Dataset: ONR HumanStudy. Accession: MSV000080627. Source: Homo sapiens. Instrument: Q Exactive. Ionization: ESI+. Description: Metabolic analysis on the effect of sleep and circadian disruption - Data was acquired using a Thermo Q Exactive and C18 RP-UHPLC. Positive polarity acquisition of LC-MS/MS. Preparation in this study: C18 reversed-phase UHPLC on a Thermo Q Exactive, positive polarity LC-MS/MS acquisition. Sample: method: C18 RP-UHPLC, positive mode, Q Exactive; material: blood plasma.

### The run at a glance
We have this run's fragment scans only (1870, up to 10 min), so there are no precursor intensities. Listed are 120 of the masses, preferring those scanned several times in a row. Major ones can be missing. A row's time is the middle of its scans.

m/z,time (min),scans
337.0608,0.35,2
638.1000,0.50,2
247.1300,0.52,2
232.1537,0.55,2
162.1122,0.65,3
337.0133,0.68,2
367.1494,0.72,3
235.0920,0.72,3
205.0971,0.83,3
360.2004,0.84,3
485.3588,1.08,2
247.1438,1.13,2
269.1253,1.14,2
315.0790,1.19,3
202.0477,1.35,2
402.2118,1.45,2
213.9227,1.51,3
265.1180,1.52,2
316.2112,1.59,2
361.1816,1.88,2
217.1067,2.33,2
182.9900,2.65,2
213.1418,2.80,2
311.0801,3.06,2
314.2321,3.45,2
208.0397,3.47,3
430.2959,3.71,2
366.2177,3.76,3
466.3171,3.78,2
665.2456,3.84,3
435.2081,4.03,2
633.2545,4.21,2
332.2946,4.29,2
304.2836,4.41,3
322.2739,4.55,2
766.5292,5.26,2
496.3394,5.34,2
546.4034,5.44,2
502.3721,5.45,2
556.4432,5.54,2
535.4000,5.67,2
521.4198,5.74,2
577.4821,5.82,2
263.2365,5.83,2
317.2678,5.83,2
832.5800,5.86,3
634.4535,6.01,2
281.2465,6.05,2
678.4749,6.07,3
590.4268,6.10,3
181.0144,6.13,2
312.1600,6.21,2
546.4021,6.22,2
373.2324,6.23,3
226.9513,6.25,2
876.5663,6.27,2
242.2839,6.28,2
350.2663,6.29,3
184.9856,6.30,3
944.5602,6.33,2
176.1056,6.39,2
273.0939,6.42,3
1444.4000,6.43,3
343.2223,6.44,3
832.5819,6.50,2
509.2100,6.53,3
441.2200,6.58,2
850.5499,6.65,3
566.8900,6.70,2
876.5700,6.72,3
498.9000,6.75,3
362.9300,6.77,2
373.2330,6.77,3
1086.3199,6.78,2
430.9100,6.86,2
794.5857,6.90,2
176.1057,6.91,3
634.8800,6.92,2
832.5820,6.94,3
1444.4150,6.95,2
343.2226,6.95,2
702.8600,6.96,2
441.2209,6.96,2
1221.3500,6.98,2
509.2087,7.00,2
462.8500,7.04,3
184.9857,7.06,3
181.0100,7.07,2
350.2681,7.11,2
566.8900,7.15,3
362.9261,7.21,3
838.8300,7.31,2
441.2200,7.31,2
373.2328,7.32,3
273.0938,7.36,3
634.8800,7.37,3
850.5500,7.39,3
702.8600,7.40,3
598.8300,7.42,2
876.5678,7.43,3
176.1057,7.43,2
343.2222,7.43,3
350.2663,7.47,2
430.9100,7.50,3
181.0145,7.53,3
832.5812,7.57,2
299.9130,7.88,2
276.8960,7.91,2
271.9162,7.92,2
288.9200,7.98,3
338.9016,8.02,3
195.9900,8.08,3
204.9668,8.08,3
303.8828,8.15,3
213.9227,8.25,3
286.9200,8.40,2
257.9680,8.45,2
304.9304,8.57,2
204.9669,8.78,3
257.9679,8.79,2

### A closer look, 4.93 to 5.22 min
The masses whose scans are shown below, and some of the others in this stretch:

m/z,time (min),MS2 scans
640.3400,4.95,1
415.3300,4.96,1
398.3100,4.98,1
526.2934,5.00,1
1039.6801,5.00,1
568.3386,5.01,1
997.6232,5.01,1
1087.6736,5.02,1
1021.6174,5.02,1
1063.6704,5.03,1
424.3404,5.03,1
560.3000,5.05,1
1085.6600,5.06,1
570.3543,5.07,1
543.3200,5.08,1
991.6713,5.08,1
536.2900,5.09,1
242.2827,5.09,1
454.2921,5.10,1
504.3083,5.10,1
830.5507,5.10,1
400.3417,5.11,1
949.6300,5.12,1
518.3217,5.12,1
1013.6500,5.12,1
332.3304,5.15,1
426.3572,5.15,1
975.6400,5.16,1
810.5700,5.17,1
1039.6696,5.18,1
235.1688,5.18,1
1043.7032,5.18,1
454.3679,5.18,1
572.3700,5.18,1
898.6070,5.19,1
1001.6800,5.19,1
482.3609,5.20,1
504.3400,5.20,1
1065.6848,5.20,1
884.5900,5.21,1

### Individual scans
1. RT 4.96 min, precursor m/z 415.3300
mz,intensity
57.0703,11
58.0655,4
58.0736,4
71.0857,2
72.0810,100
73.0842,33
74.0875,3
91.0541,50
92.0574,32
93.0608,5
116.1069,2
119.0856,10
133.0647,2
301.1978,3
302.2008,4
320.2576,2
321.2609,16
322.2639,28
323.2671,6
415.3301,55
Low-mass fragments fit 119.0856 C9H11+, 91.0541 C7H7+, 72.0810 C4H10N+, 57.0703 C4H9+. Commonly read as 91.0541 (benzyl or tropylium), though other structures fit.

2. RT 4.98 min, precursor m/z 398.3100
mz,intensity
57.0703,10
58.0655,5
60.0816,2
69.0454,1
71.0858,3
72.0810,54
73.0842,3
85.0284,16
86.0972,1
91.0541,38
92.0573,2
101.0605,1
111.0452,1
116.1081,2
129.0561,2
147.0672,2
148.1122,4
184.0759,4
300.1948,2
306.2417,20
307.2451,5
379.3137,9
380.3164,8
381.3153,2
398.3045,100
Low-mass fragments fit 148.1122 C10H14N+, 91.0541 C7H7+, 85.0284 C4H5O2+, 72.0810 C4H10N+, 58.0655 C3H8N+, 57.0703 C4H9+. Commonly read as 91.0541 (benzyl or tropylium), 85.0284 (the acylcarnitine marker), though other structures fit.

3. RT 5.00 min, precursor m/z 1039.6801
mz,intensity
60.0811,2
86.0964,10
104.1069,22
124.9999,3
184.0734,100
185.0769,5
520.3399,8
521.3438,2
Low-mass fragments fit 104.1069 C5H14NO+, 86.0964 C5H12N+. Commonly read as 104.1069 (choline), though other structures fit.

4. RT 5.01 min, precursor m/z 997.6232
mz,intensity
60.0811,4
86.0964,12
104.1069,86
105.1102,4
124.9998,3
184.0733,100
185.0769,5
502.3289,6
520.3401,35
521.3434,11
Low-mass fragments fit 104.1069 C5H14NO+, 86.0964 C5H12N+. Commonly read as 104.1069 (choline), though other structures fit.

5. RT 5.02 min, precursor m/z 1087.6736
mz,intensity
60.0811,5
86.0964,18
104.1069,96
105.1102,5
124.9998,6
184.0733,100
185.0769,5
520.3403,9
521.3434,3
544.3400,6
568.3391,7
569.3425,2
Best ion formula, uncertain: C56H101N2O14P2+. Estimated probability 0.59.
Assigned peaks:
- 60.0811 C3H10N+
- 86.0964 C5H12N+
- 104.1069 C5H14NO+
- 124.9998 C2H6O4P+
- 184.0733 C5H15NO4P+

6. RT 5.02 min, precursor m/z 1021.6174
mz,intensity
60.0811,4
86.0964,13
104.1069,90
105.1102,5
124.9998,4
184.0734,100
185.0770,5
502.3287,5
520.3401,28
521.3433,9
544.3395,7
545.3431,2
Low-mass fragments fit 104.1069 C5H14NO+, 86.0964 C5H12N+. Commonly read as 104.1069 (choline), though other structures fit.

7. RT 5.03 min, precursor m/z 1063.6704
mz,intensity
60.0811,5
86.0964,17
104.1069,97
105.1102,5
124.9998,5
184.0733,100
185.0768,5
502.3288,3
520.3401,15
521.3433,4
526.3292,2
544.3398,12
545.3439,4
Low-mass fragments fit 104.1069 C5H14NO+, 86.0964 C5H12N+, 60.0811 C3H10N+. Commonly read as 104.1069 (choline), though other structures fit.

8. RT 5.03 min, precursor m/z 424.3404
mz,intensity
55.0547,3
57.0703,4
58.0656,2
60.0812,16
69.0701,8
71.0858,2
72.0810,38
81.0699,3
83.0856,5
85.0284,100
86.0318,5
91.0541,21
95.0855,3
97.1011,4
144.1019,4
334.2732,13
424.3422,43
Best ion formula, uncertain: C25H46NO4+. Estimated probability 0.89. Likely class: Fatty Acyls.
Assigned peaks:
- 57.0703 C4H9+
- 60.0812 C3H10N+
- 69.0701 C5H9+
- 72.0810 C4H10N+
- 83.0856 C6H11+
- 85.0284 C4H5O2+
- 91.0541 C7H7+
- 334.2732 C21H36NO2+
- 424.3422 C25H46NO4+ precursor

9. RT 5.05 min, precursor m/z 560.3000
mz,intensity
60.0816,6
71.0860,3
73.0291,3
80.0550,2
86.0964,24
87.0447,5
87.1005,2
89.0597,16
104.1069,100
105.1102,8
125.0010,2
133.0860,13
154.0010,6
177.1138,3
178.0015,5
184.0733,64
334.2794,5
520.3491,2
Low-mass fragments fit 104.1069 C5H14NO+, 89.0597 C4H9O2+, 86.0964 C5H12N+, 60.0816 C3H10N+. Commonly read as 104.1069 (choline), 89.0597 (polyethylene glycol unit), though other structures fit.

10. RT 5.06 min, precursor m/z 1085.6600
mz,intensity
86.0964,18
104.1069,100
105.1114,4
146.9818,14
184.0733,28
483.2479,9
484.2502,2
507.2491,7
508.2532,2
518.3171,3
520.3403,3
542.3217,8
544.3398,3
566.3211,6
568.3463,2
Best ion formula, uncertain: C54H100N2NaO14P2+. Estimated probability 0.64.
Assigned peaks:
- 86.0964 C5H12N+
- 104.1069 C5H14NO+
- 146.9818 C2H5NaO4P+

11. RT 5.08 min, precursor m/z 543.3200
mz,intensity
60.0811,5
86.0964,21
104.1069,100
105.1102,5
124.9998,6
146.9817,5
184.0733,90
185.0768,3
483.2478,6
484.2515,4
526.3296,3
Best ion formula, uncertain: C27H48N2O7P+. This ion alone may not settle the call. Estimated probability 0.56.
Assigned peaks:
- 60.0811 C3H10N+
- 86.0964 C5H12N+
- 104.1069 C5H14NO+
- 124.9998 C2H6O4P+
- 184.0733 C5H15NO4P+
- 483.2478 C25H40O7P+

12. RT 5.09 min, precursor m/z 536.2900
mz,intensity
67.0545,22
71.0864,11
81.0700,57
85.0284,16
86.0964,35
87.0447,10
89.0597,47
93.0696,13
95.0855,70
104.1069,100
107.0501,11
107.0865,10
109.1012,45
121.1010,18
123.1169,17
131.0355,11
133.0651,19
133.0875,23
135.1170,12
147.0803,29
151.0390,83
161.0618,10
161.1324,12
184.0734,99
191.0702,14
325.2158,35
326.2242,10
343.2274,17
Low-mass fragments fit 161.1324 C12H17+, 135.1170 C10H15+, 123.1169 C9H15+, 121.1010 C9H13+, 109.1012 C8H13+, 107.0865 C8H11+, 107.0501 C7H7O+, 104.1069 C5H14NO+, 95.0855 C7H11+, 93.0696 C7H9+, 89.0597 C4H9O2+, 87.0447 C4H7O2+, 86.0964 C5H12N+, 85.0284 C4H5O2+, 81.0700 C6H9+, 71.0864 C5H11+, 67.0545 C5H7+. Commonly read as 104.1069 (choline), 89.0597 (polyethylene glycol unit), though other structures fit. Tentative formulas, best first: C25H48NO7P2+ 0.28.

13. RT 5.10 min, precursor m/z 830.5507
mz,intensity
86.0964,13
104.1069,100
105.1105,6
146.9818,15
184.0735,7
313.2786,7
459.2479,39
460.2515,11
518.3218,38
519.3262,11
[M+Na]+ of C42H82NO11P; a weak lead is CCCCCCCCCCCCCCCC(=O)OCC(COP(=O)([O-])OCC[N+](C)(C)C)OC(=O)CCCCCCCC1OOC(CCCCCCCC)O1 or something close to it. Estimated probability 0.51.
Assigned peaks:
- 86.0964 C5H12N+
- 104.1069 C5H14NO+
- 146.9818 C2H5NaO4P+
Ranked candidates for C42H82NO11P [M+Na]+:
- CCCCCCCCCCCCCCCC(=O)OCC(COP(=O)([O-])OCC[N+](C)(C)C)OC(=O)CCCCCCCC1OOC(CCCCCCCC)O1 (38%)
- not listed (62%)

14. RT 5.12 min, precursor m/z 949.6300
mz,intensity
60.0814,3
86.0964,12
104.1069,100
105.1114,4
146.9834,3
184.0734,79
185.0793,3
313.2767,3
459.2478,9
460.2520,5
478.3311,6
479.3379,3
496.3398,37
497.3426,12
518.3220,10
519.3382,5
Low-mass fragments fit 104.1069 C5H14NO+, 86.0964 C5H12N+. Commonly read as 104.1069 (choline), though other structures fit.

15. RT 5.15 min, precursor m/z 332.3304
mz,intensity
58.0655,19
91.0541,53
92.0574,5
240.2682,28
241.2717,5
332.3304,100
Benzyl-dimethyl-tetradecylammonium, CCCCCCCCCCCCCC[N+](C)(C)Cc1ccccc1 or a close isomer (C23H42N, [M]+). Estimated probability 0.97. Likely class: Benzene and substituted derivatives.
Assigned peaks:
- 58.0655 C3H8N+
- 91.0541 C7H7+
- 240.2682 C16H34N+
- 332.3304 C23H42N+ precursor

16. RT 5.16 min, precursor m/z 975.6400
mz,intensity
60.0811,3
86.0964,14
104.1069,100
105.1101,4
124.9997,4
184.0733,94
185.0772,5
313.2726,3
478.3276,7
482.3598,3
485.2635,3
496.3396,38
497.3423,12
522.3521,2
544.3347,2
Low-mass fragments fit 104.1069 C5H14NO+, 86.0964 C5H12N+. Commonly read as 104.1069 (choline), though other structures fit.

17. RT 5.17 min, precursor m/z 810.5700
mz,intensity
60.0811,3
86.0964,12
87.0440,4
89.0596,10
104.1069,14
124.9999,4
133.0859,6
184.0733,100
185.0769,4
Low-mass fragments fit 104.1069 C5H14NO+, 89.0596 C4H9O2+, 86.0964 C5H12N+.

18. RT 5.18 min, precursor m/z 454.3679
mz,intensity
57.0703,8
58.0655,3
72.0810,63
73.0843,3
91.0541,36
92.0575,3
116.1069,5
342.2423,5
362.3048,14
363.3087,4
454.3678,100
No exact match. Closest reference: UNII-NJX1653L36, Cc1cc(C(C)(C)CC(C)(C)C)ccc1OCCOCC[N+](C)(C)Cc1ccccc1 ([M]+ 426.3367), shifted by +28.0313 (+C2H4). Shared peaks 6, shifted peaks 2. That gives C30H48NO2+. Treat the relationship as a lead only.
Assigned peaks:
- 57.0703 C4H9+
- 58.0655 C3H8N+
- 72.0810 C4H10N+
- 91.0541 C7H7+
- 116.1069 C6H14NO+
- 342.2423 C22H32NO2+
- 362.3048 C23H40NO2+
- 454.3678 C30H48NO2+ precursor

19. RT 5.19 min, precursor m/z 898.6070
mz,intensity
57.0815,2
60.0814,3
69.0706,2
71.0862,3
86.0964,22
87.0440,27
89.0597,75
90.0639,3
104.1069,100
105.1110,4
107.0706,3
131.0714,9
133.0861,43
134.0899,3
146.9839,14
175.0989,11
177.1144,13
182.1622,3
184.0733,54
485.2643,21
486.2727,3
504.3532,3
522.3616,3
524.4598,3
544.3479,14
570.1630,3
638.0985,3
Low-mass fragments fit 104.1069 C5H14NO+, 89.0597 C4H9O2+, 87.0440 C4H7O2+, 86.0964 C5H12N+. Commonly read as 104.1069 (choline), 89.0597 (polyethylene glycol unit), though other structures fit.

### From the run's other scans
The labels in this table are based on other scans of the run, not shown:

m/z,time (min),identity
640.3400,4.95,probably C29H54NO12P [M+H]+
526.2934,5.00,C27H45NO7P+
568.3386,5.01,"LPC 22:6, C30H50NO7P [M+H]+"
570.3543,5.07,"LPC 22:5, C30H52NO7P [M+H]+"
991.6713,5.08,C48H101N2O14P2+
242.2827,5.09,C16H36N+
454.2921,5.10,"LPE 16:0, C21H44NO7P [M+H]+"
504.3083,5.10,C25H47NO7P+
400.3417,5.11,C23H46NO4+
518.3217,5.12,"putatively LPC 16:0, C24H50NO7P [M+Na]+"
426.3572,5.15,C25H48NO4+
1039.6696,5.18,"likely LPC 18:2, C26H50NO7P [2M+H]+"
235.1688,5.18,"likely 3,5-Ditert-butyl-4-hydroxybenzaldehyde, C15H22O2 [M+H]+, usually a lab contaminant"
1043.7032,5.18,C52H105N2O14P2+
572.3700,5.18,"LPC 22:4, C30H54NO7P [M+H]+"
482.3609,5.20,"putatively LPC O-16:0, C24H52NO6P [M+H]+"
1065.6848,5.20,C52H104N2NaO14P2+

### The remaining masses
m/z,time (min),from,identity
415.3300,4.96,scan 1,unassigned
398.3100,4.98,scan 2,unassigned
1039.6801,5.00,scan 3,unassigned
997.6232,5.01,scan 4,unassigned
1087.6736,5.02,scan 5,tentatively C56H101N2O14P2+
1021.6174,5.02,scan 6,unassigned
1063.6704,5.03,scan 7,unassigned
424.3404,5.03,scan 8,tentatively C25H46NO4+
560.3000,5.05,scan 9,unassigned
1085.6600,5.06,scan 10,tentatively C54H100N2NaO14P2+
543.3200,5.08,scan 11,tentatively C27H48N2O7P+
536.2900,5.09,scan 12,unassigned
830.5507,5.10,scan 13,"tentatively CCCCCCCCCCCCCCCC(=O)OCC(COP(=O)([O-])OCC[N+](C)(C)C)OC(=O)CCCCCCCC1OOC(CCCCCCCC)O1 or an isomer, C42H82NO11P [M+Na]+"
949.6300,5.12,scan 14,unassigned
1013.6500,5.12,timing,probably [2M+Na]+ of the molecule that gives 518.3217 (putatively LPC 16:0)
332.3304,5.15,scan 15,"Benzyl-dimethyl-tetradecylammonium or an isomer, C23H42N [M]+, usually a lab contaminant"
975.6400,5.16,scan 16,unassigned
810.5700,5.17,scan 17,unassigned
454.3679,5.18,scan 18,C30H48NO2+
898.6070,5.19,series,"likely a PEG-type polymer or detergent, in a series 44.026 Da apart in neutral mass"
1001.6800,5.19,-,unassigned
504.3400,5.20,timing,probably [M+Na]+ of the molecule that gives 482.3609 (putatively LPC O-16:0)
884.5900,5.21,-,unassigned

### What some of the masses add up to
- At 5.12 min, 2 masses probably come from one molecule, putatively LPC 16:0 (C24H50NO7P): 518.3217 [M+Na]+ and 1013.6500 [2M+Na]+.
- At 5.20 min, 2 masses probably come from one molecule, putatively LPC O-16:0 (C24H52NO6P): 482.3609 [M+H]+ and 504.3400 [M+Na]+.